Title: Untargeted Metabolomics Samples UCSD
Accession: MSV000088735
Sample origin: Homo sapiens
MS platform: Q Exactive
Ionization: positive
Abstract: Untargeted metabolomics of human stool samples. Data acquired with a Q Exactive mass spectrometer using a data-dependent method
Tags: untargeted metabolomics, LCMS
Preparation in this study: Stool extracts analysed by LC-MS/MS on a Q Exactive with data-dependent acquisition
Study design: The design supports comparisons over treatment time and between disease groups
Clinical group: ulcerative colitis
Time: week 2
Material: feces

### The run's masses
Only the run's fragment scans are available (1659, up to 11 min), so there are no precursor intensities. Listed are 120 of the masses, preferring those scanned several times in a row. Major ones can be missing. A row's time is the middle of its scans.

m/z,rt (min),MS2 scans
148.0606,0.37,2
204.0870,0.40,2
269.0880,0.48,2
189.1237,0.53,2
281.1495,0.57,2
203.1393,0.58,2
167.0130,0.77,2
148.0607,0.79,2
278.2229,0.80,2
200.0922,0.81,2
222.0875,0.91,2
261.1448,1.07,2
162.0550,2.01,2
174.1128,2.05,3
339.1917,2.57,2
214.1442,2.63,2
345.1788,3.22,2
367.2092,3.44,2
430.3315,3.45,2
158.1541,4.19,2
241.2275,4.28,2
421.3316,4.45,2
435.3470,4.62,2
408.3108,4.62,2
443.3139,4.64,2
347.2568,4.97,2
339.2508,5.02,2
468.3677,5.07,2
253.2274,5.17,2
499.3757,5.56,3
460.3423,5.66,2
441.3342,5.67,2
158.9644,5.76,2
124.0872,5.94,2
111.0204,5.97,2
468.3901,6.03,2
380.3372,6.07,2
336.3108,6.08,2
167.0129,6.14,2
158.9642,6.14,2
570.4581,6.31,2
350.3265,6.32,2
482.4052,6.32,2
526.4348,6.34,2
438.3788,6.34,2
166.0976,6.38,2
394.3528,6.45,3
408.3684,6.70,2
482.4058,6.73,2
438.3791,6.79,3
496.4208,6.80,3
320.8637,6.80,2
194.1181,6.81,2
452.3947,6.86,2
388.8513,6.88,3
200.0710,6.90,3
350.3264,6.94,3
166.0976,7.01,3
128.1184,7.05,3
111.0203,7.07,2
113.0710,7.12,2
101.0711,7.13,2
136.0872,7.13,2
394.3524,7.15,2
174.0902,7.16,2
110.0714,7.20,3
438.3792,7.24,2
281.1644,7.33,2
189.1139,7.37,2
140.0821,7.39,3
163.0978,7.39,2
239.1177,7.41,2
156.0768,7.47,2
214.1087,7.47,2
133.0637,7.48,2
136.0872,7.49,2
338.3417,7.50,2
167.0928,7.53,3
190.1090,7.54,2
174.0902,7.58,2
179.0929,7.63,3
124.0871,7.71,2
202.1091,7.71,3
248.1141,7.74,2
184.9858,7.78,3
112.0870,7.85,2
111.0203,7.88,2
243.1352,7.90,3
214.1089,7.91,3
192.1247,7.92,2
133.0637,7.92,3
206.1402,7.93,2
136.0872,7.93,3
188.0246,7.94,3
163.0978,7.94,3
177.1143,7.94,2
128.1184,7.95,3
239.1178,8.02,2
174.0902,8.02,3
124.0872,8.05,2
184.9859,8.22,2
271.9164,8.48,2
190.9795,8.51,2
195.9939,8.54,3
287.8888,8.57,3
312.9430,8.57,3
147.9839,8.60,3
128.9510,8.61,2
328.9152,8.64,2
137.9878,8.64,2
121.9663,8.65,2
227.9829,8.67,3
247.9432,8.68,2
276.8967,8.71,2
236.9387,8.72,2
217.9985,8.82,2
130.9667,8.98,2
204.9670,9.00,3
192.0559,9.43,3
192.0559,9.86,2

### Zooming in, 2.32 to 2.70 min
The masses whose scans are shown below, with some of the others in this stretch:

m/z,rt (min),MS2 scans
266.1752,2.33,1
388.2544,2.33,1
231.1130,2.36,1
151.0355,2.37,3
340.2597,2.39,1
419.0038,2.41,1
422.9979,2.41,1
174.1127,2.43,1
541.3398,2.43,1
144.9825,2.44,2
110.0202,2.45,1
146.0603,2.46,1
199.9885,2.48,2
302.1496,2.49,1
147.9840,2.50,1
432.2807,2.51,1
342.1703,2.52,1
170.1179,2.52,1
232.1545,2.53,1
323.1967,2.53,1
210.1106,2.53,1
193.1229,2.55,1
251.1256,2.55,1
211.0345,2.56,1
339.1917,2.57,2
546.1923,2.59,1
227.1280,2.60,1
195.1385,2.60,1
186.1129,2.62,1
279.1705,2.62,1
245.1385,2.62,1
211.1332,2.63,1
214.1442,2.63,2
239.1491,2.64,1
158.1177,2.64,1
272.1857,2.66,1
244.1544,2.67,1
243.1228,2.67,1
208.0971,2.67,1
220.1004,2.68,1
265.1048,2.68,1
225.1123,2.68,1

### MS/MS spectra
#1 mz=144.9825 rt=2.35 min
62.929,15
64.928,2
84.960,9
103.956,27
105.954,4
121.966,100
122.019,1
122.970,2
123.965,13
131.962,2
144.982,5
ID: Likely inorganic or metal-containing ion.

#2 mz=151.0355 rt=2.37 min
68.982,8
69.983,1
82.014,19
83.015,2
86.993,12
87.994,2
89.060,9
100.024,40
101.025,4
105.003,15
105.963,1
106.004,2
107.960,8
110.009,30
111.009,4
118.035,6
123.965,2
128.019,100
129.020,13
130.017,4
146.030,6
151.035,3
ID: Likely magnesium adduct ion: MgC5H7N2O2+.

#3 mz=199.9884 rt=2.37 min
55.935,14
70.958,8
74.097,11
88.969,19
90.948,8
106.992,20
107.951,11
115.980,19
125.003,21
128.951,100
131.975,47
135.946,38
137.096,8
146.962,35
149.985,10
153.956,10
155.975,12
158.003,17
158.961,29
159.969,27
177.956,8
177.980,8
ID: Likely inorganic or metal-containing ion.

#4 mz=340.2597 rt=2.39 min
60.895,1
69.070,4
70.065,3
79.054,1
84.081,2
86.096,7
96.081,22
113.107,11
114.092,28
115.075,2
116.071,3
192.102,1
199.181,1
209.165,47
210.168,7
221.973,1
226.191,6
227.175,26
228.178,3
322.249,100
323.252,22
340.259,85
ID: Likely O=C1CCCCCNC(=O)CCCCCNC(=O)CCCCCN1 (C18H33N3O3, [M+H]+). Likely class: Lactams.
Chance of each structure for C18H33N3O3 [M+H]+:
- 0.74 O=C1CCCCCNC(=O)CCCCCNC(=O)CCCCCN1
- 0.26 none of these
Peak assignments:
- m/z 340.259 precursor
- m/z 322.249 C18H32N3O2+
- m/z 227.175 C12H23N2O2+
- m/z 226.191 C12H24N3O+
- m/z 209.165 C12H21N2O+
- m/z 114.092 C6H12NO+
- m/z 113.107 C6H13N2+
- m/z 96.081 C6H10N+
- m/z 86.096 C5H12N+

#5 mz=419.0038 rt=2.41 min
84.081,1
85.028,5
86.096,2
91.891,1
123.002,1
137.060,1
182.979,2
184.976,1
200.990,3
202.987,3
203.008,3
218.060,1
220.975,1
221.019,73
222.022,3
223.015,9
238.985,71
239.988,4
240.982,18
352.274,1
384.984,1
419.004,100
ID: [M+Na]+ of C12H19Cl3O8; probably Sucralose, OCC1OC(OC2(CCl)OC(CCl)C(O)C2O)C(O)C(O)C1Cl or a near isomer. Likely class: Organooxygen compounds.
Peak assignments:
- m/z 419.004 precursor
- m/z 240.982 C11H7Cl2O2+
- m/z 238.985 C6H10Cl2NaO4+
- m/z 223.015 C11H8ClO3+
- m/z 221.019 C6H11ClNaO5+
- m/z 203.008 C6H9ClNaO4+
- m/z 85.028 C4H5O2+

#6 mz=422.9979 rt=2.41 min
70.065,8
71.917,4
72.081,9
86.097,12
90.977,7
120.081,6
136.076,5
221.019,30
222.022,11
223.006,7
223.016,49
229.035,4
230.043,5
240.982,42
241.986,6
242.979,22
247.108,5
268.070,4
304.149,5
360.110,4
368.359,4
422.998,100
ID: Low-mass fragments fit 136.076 C8H10NO+, 120.081 C8H10N+, 86.097 C5H12N+, 72.081 C4H10N+, 70.065 C4H8N+. Often a marker: 86.097 (leucine or isoleucine immonium), 70.065 (proline immonium); isomers are possible. No formula scored well. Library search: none.

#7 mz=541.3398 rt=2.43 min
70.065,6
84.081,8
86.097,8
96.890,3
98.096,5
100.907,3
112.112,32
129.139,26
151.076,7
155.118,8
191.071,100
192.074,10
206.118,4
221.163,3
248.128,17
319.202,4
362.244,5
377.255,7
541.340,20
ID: Likely formula C30H44N4O5 ([M+H]+, ion C30H45N4O5+).
Peak assignments:
- m/z 541.340 precursor
- m/z 377.255 C20H33N4O3+
- m/z 362.244 C20H32N3O3+
- m/z 319.202 C18H27N2O3+
- m/z 248.128 C14H18NO3+
- m/z 191.071 C11H11O3+
- m/z 155.118 C8H15N2O+
- m/z 151.076 C9H11O2+
- m/z 129.139 C7H17N2+
- m/z 112.112 C7H14N+
- m/z 98.096 C6H12N+
- m/z 86.097 C5H12N+
- m/z 84.081 C5H10N+
- m/z 70.065 C4H8N+

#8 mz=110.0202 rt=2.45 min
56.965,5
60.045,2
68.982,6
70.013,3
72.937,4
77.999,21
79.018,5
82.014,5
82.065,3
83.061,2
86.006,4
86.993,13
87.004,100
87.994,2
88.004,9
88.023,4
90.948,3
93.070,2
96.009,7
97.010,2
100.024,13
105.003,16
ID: Likely inorganic or metal-containing ion.

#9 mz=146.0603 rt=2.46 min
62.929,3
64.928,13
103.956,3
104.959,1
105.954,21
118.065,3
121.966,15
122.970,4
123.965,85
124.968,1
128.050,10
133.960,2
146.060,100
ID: Tentative composition C9H8NO+. Some main peaks are unassigned, so the spectrum may be mixed.

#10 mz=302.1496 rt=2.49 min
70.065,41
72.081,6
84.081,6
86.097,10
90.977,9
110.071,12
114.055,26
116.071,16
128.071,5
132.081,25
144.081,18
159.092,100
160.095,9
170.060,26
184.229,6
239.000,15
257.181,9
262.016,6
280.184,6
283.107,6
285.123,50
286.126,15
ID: Tentatively trp-pro, NC(Cc1c[nH]c2ccccc12)C(=O)N1CCCC1C(=O)O or a related isomer (C16H19N3O3, [M+H]+). Likely class: Carboxylic acids and derivatives.
Peak assignments:
- m/z 285.123 C16H17N2O3+
- m/z 170.060 C11H8NO+
- m/z 159.092 C10H11N2+
- m/z 144.081 C10H10N+
- m/z 132.081 C9H10N+
- m/z 128.071 C6H10NO2+
- m/z 116.071 C5H10NO2+
- m/z 114.055 C5H8NO2+
- m/z 110.071 C5H8N3+
- m/z 86.097 C5H12N+
- m/z 84.081 C5H10N+
- m/z 72.081 C4H10N+
- m/z 70.065 C4H8N+

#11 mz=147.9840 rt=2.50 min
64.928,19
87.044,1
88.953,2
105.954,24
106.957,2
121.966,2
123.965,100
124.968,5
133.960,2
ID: Likely inorganic or metal-containing ion.

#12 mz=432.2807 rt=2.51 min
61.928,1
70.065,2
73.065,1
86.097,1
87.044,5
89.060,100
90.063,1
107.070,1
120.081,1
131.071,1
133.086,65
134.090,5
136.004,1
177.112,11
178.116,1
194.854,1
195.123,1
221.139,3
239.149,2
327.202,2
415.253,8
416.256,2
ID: Likely Nonaethylene glycol, OCCOCCOCCOCCOCCOCCOCCOCCOCCO (C18H38O10, [M+NH4]+). Likely class: Organooxygen compounds.
Chance of each structure for C18H38O10 [M+NH4]+:
- 0.87 Nonaethylene glycol, OCCOCCOCCOCCOCCOCCOCCOCCOCCO
- 0.13 none of these
Peak assignments:
- m/z 177.112 C8H17O4+ from *CCOCCOCCOCCO
- m/z 133.086 C6H13O3+ from *CCOCCOCCO
- m/z 89.060 C4H9O2+ from *CCOCCO
- m/z 87.044 C4H7O2+

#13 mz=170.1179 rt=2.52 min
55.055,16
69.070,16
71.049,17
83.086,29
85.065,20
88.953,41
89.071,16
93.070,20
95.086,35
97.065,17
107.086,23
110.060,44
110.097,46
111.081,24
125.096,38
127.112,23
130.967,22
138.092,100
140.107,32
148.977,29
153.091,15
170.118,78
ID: Likely formula C9H15NO2 ([M+H]+, ion C9H16NO2+).
Peak assignments:
- m/z 170.118 precursor
- m/z 153.091 C9H13O2+
- m/z 140.107 C8H14NO+
- m/z 138.092 C8H12NO+
- m/z 127.112 C8H15O+
- m/z 125.096 C8H13O+
- m/z 111.081 C7H11O+
- m/z 110.097 C7H12N+
- m/z 110.060 C6H8NO+
- m/z 107.086 C8H11+
- m/z 97.065 C6H9O+
- m/z 95.086 C7H11+
- m/z 93.070 C7H9+
- m/z 85.065 C5H9O+
- m/z 83.086 C6H11+
- m/z 71.049 C4H7O+
- m/z 69.070 C5H9+
- m/z 55.055 C4H7+

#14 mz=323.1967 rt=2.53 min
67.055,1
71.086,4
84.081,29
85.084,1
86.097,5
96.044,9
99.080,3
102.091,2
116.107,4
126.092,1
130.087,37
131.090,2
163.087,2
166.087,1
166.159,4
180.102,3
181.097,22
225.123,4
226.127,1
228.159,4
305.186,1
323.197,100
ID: Tentative composition C17H27N2O4+. This scan alone may not settle the call.
Peak assignments:
- m/z 323.197 precursor
- m/z 228.159 C12H22NO3+
- m/z 225.123 C11H17N2O3+
- m/z 181.097 C9H13N2O2+
- m/z 180.102 C10H14NO2+
- m/z 166.159 C11H20N+
- m/z 163.087 C9H11N2O+
- m/z 130.087 C6H12NO2+
- m/z 116.107 C6H14NO+
- m/z 102.091 C5H12NO+
- m/z 99.080 C6H11O+
- m/z 96.044 C5H6NO+
- m/z 86.097 C5H12N+
- m/z 84.081 C5H10N+
- m/z 71.086 C5H11+

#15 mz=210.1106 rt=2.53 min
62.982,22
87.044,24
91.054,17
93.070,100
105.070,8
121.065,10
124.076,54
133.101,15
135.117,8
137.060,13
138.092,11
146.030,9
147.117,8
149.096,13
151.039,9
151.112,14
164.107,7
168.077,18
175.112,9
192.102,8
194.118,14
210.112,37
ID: Tentative composition C11H16NO3+.
Peak assignments:
- m/z 210.112 precursor
- m/z 192.102 C11H14NO2+
- m/z 164.107 C10H14NO+
- m/z 151.112 C10H15O+
- m/z 151.039 C8H7O3+
- m/z 149.096 C10H13O+
- m/z 138.092 C8H12NO+
- m/z 137.060 C8H9O2+
- m/z 135.117 C10H15+
- m/z 133.101 C10H13+
- m/z 124.076 C7H10NO+
- m/z 121.065 C8H9O+
- m/z 105.070 C8H9+
- m/z 93.070 C7H9+
- m/z 91.054 C7H7+
- m/z 87.044 C4H7O2+

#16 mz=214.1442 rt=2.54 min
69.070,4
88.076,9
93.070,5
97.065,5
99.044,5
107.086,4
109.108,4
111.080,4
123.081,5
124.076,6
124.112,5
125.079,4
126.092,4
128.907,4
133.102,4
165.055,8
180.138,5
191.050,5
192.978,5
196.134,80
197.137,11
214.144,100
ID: Tentative composition C11H20NO3+.
Peak assignments:
- m/z 214.144 precursor
- m/z 196.134 C11H18NO2+
- m/z 133.102 C10H13+
- m/z 126.092 C7H12NO+
- m/z 124.112 C8H14N+
- m/z 124.076 C7H10NO+
- m/z 123.081 C8H11O+
- m/z 111.080 C7H11O+
- m/z 107.086 C8H11+
- m/z 99.044 C5H7O2+
- m/z 97.065 C6H9O+
- m/z 93.070 C7H9+
- m/z 88.076 C4H10NO+
- m/z 69.070 C5H9+

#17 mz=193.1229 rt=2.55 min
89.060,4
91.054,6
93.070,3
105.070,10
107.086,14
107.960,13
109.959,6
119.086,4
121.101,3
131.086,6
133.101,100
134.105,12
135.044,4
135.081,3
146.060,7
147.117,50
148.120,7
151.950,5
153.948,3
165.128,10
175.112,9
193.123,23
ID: Likely formula C12H16O2 ([M+H]+, ion C12H17O2+).
Peak assignments:
- m/z 193.123 precursor
- m/z 175.112 C12H15O+
- m/z 165.128 C11H17O+
- m/z 147.117 C11H15+
- m/z 135.044 C8H7O2+
- m/z 133.101 C10H13+
- m/z 131.086 C10H11+
- m/z 107.086 C8H11+
- m/z 105.070 C8H9+
- m/z 91.054 C7H7+

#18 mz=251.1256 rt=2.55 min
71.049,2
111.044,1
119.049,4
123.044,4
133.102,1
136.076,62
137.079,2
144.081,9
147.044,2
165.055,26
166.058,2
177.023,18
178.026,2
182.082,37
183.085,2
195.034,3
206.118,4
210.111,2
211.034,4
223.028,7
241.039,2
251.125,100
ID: Tentative composition C12H20NaO4+. This scan alone may not settle the call.

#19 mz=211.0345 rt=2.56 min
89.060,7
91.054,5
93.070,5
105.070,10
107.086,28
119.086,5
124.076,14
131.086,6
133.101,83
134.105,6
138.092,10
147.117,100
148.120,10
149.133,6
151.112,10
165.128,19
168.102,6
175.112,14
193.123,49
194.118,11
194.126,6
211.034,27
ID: No formula scored well. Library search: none.

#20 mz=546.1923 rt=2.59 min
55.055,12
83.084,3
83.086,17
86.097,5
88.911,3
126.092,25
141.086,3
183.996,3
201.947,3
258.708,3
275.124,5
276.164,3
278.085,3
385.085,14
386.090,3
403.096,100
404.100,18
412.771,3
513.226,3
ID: Low-mass fragments fit 126.092 C7H12NO+, 86.097 C5H12N+, 83.086 C6H11+, 55.055 C4H7+. No formula scored well. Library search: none.

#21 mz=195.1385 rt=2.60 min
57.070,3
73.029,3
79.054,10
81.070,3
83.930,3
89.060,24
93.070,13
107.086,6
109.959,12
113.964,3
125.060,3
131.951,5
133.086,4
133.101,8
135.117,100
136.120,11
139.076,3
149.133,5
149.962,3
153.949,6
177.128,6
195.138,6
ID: Likely formula C12H18O2 ([M+H]+, ion C12H19O2+).
Peak assignments:
- m/z 195.138 precursor
- m/z 177.128 C12H17O+
- m/z 149.133 C11H17+
- m/z 135.117 C10H15+
- m/z 133.101 C10H13+
- m/z 107.086 C8H11+
- m/z 93.070 C7H9+
- m/z 79.054 C6H7+

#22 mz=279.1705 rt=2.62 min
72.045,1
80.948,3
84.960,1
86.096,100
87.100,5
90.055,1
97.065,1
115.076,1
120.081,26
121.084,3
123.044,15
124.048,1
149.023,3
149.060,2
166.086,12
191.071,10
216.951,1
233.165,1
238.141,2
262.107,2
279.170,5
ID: Tentatively H-Leu-Phe-OH, CC(C)CC(N)C(=O)NC(Cc1ccccc1)C(=O)O or a related isomer (C15H22N2O3, [M+H]+). Likely class: Carboxylic acids and derivatives.
Peak assignments:
- m/z 279.170 precursor
- m/z 191.071 C11H11O3+
- m/z 166.086 C9H12NO2+
- m/z 123.044 C7H7O2+
- m/z 120.081 C8H10N+
- m/z 86.096 C5H12N+

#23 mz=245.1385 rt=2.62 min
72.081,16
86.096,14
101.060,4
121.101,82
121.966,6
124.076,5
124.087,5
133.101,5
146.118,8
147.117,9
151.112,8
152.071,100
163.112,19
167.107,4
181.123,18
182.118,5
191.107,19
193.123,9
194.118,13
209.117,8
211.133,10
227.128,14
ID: Neutral losses: H2O to 227.128, 3 H2O to 191.107, CH2O2 + H2O to 181.123. Low-mass fragments fit 151.112 C10H15O+, 124.076 C7H10NO+, 121.101 C9H13+, 86.096 C5H12N+, 72.081 C4H10N+. No formula scored well. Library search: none.

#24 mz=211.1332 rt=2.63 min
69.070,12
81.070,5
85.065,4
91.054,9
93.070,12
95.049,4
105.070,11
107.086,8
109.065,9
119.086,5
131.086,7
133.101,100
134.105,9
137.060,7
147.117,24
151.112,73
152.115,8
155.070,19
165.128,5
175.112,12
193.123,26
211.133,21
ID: Jasmonic acid, C12H18O3, [M+H]+, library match (level 2). SMILES CCC=CCC1C(=O)CCC1CC(=O)O. Compound class: Lipids and lipid-like molecules > Fatty Acyls.
Peak assignments:
- m/z 211.133 precursor
- m/z 193.123 C12H17O2+
- m/z 175.112 C12H15O+
- m/z 165.128 C11H17O+
- m/z 155.070 C8H11O3+ from *CC1C(=O)CCC1CC(=O)O
- m/z 151.112 C10H15O+ from *C1CCC(=O)C1CC=CCC
- m/z 147.117 C11H15+
- m/z 137.060 C8H9O2+
- m/z 133.101 C10H13+
- m/z 131.086 C10H11+
- m/z 119.086 C9H11+
- m/z 109.065 C7H9O+
- m/z 107.086 C8H11+
- m/z 105.070 C8H9+
- m/z 95.049 C6H7O+
- m/z 93.070 C7H9+
- m/z 91.054 C7H7+
- m/z 85.065 C5H9O+
- m/z 81.070 C6H9+
- m/z 69.070 C5H9+ from *CC=CCC

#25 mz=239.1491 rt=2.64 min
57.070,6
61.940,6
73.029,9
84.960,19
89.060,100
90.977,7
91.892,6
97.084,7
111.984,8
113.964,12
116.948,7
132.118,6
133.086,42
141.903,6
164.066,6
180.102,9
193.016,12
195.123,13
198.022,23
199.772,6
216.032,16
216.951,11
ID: Likely pentaethylene glycol, OCCOCCOCCOCCOCCO (C10H22O6, [M+H]+).
Chance of each structure for C10H22O6 [M+H]+:
- 0.71 pentaethylene glycol, OCCOCCOCCOCCOCCO
- 0.29 none of these
Peak assignments:
- m/z 195.123 C8H19O5+
- m/z 133.086 C6H13O3+ from *CCOCCOCCO
- m/z 89.060 C4H9O2+ from *CCOCCO
- m/z 73.029 C3H5O2+
- m/z 57.070 C4H9+

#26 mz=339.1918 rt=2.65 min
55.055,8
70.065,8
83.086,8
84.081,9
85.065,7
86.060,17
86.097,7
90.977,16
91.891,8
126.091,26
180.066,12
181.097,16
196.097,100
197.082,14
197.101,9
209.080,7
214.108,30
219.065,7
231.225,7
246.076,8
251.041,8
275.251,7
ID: Tentative composition C17H27N2O5+. This scan alone may not settle the call.
Peak assignments:
- m/z 214.108 C10H16NO4+
- m/z 197.082 C10H13O4+
- m/z 196.097 C10H14NO3+
- m/z 181.097 C9H13N2O2+
- m/z 180.066 C9H10NO3+
- m/z 126.091 C7H12NO+
- m/z 86.097 C5H12N+
- m/z 86.060 C4H8NO+
- m/z 85.065 C5H9O+
- m/z 84.081 C5H10N+
- m/z 83.086 C6H11+
- m/z 70.065 C4H8N+
- m/z 55.055 C4H7+

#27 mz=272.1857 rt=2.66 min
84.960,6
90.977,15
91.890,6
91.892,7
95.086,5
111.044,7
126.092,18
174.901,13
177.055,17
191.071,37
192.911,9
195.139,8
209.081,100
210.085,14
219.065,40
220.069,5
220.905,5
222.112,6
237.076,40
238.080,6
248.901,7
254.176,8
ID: Composition C14H26NO4+; not identified further. This scan alone may not settle the call. Some main peaks are unassigned, so the spectrum may be mixed.

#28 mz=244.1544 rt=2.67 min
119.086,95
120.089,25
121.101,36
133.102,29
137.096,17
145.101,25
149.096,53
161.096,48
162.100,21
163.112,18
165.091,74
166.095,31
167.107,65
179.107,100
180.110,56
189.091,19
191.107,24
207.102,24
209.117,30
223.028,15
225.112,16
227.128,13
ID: Tentatively 12-hydroxyjasmonic acid, O=C(O)CC1CCC(=O)C1CC=CCCO or a related isomer (C12H18O4, [M+NH4]+).
Chance of each structure for C12H18O4 [M+NH4]+:
- 0.30 12-hydroxyjasmonic acid, O=C(O)CC1CCC(=O)C1CC=CCCO
- 0.04 C=C1CCC(CC(=O)O)C1(C)CCC(=O)O
- 0.03 CC1(CC(=O)O)C=CCCC1(C)CC(=O)O
- 0.63 none of these
Peak assignments:
- m/z 227.128 C12H19O4+
- m/z 209.117 C12H17O3+
- m/z 191.107 C12H15O2+
- m/z 179.107 C11H15O2+
- m/z 167.107 C10H15O2+
- m/z 165.091 C10H13O2+
- m/z 163.112 C11H15O+
- m/z 161.096 C11H13O+
- m/z 149.096 C10H13O+
- m/z 145.101 C11H13+
- m/z 137.096 C9H13O+
- m/z 133.102 C10H13+
- m/z 121.101 C9H13+
- m/z 119.086 C9H11+

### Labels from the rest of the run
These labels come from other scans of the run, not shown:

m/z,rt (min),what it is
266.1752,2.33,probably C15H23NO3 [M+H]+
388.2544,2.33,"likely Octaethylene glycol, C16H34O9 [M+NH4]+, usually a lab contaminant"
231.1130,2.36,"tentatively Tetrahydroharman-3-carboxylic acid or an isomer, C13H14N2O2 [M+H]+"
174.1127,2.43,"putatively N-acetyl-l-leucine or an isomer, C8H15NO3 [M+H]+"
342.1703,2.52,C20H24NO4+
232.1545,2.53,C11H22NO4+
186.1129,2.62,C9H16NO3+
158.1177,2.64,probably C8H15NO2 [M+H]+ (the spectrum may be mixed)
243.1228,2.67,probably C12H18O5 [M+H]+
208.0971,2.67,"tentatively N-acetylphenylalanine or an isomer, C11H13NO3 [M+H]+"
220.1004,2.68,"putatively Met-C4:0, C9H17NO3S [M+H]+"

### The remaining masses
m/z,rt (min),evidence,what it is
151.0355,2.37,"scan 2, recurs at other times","probably a magnesium adduct ion (perhaps background, or a peak's tail)"
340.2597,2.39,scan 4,"likely O=C1CCCCCNC(=O)CCCCCNC(=O)CCCCCN1, C18H33N3O3 [M+H]+, usually a lab contaminant"
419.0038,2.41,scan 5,"likely Sucralose or an isomer, C12H19Cl3O8 [M+Na]+"
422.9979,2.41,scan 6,unlabelled
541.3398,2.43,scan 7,probably C30H44N4O5 [M+H]+
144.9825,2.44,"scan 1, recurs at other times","probably an inorganic or metal-containing ion (perhaps background, or a peak's tail)"
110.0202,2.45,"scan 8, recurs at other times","probably an inorganic or metal-containing ion (perhaps background, or a peak's tail)"
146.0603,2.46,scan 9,tentatively C9H8NO+ (the spectrum may be mixed)
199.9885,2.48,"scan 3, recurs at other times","probably an inorganic or metal-containing ion (perhaps background, or a peak's tail)"
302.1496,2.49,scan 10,"tentatively trp-pro or an isomer, C16H19N3O3 [M+H]+"
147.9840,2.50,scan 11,probably an inorganic or metal-containing ion
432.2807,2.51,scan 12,"likely Nonaethylene glycol, C18H38O10 [M+NH4]+, usually a lab contaminant"
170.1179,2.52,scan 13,probably C9H15NO2 [M+H]+
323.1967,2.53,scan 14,tentatively C17H27N2O4+
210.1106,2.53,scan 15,tentatively C11H16NO3+
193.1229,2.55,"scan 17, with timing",probably [M+H-H2O]+ of the molecule that gives 211.1332 (putatively Jasmonic acid)
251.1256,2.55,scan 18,tentatively C12H20NaO4+
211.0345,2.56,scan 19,unlabelled
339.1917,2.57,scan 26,tentatively C17H27N2O5+
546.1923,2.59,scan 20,unlabelled
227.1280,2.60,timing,probably [M+H]+ of the molecule that gives 244.1544 (tentatively 12-hydroxyjasmonic acid or an isomer)
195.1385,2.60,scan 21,probably C12H18O2 [M+H]+
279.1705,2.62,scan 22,"tentatively H-Leu-Phe-OH or an isomer, C15H22N2O3 [M+H]+"
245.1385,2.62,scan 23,unlabelled
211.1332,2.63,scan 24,"putatively Jasmonic acid, C12H18O3 [M+H]+"
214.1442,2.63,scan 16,tentatively C11H20NO3+
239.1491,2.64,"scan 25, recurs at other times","likely pentaethylene glycol, C10H22O6 [M+H]+, usually a lab contaminant (perhaps background, or a peak's tail)"
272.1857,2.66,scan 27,probably C14H26NO4+ (the spectrum may be mixed)
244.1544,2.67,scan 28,"tentatively 12-hydroxyjasmonic acid or an isomer, C12H18O4 [M+NH4]+"
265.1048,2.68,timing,probably [M+Na]+ of the molecule that gives 243.1228 (C12H18O5)
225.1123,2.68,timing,probably [M+H-H2O]+ of the molecule that gives 243.1228 (C12H18O5)

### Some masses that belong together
- At 2.63 min, 2 masses probably come from one molecule, putatively Jasmonic acid (C12H18O3): 211.1332 [M+H]+ and 193.1229 [M+H-H2O]+.
- At 2.67 min, 2 masses probably come from one molecule, tentatively 12-hydroxyjasmonic acid or an isomer (C12H18O4): 244.1544 [M+NH4]+ and 227.1280 [M+H]+.
- At 2.67 min, 3 masses probably come from one molecule, C12H18O5: 243.1228 [M+H]+, 265.1048 [M+Na]+ and 225.1123 [M+H-H2O]+.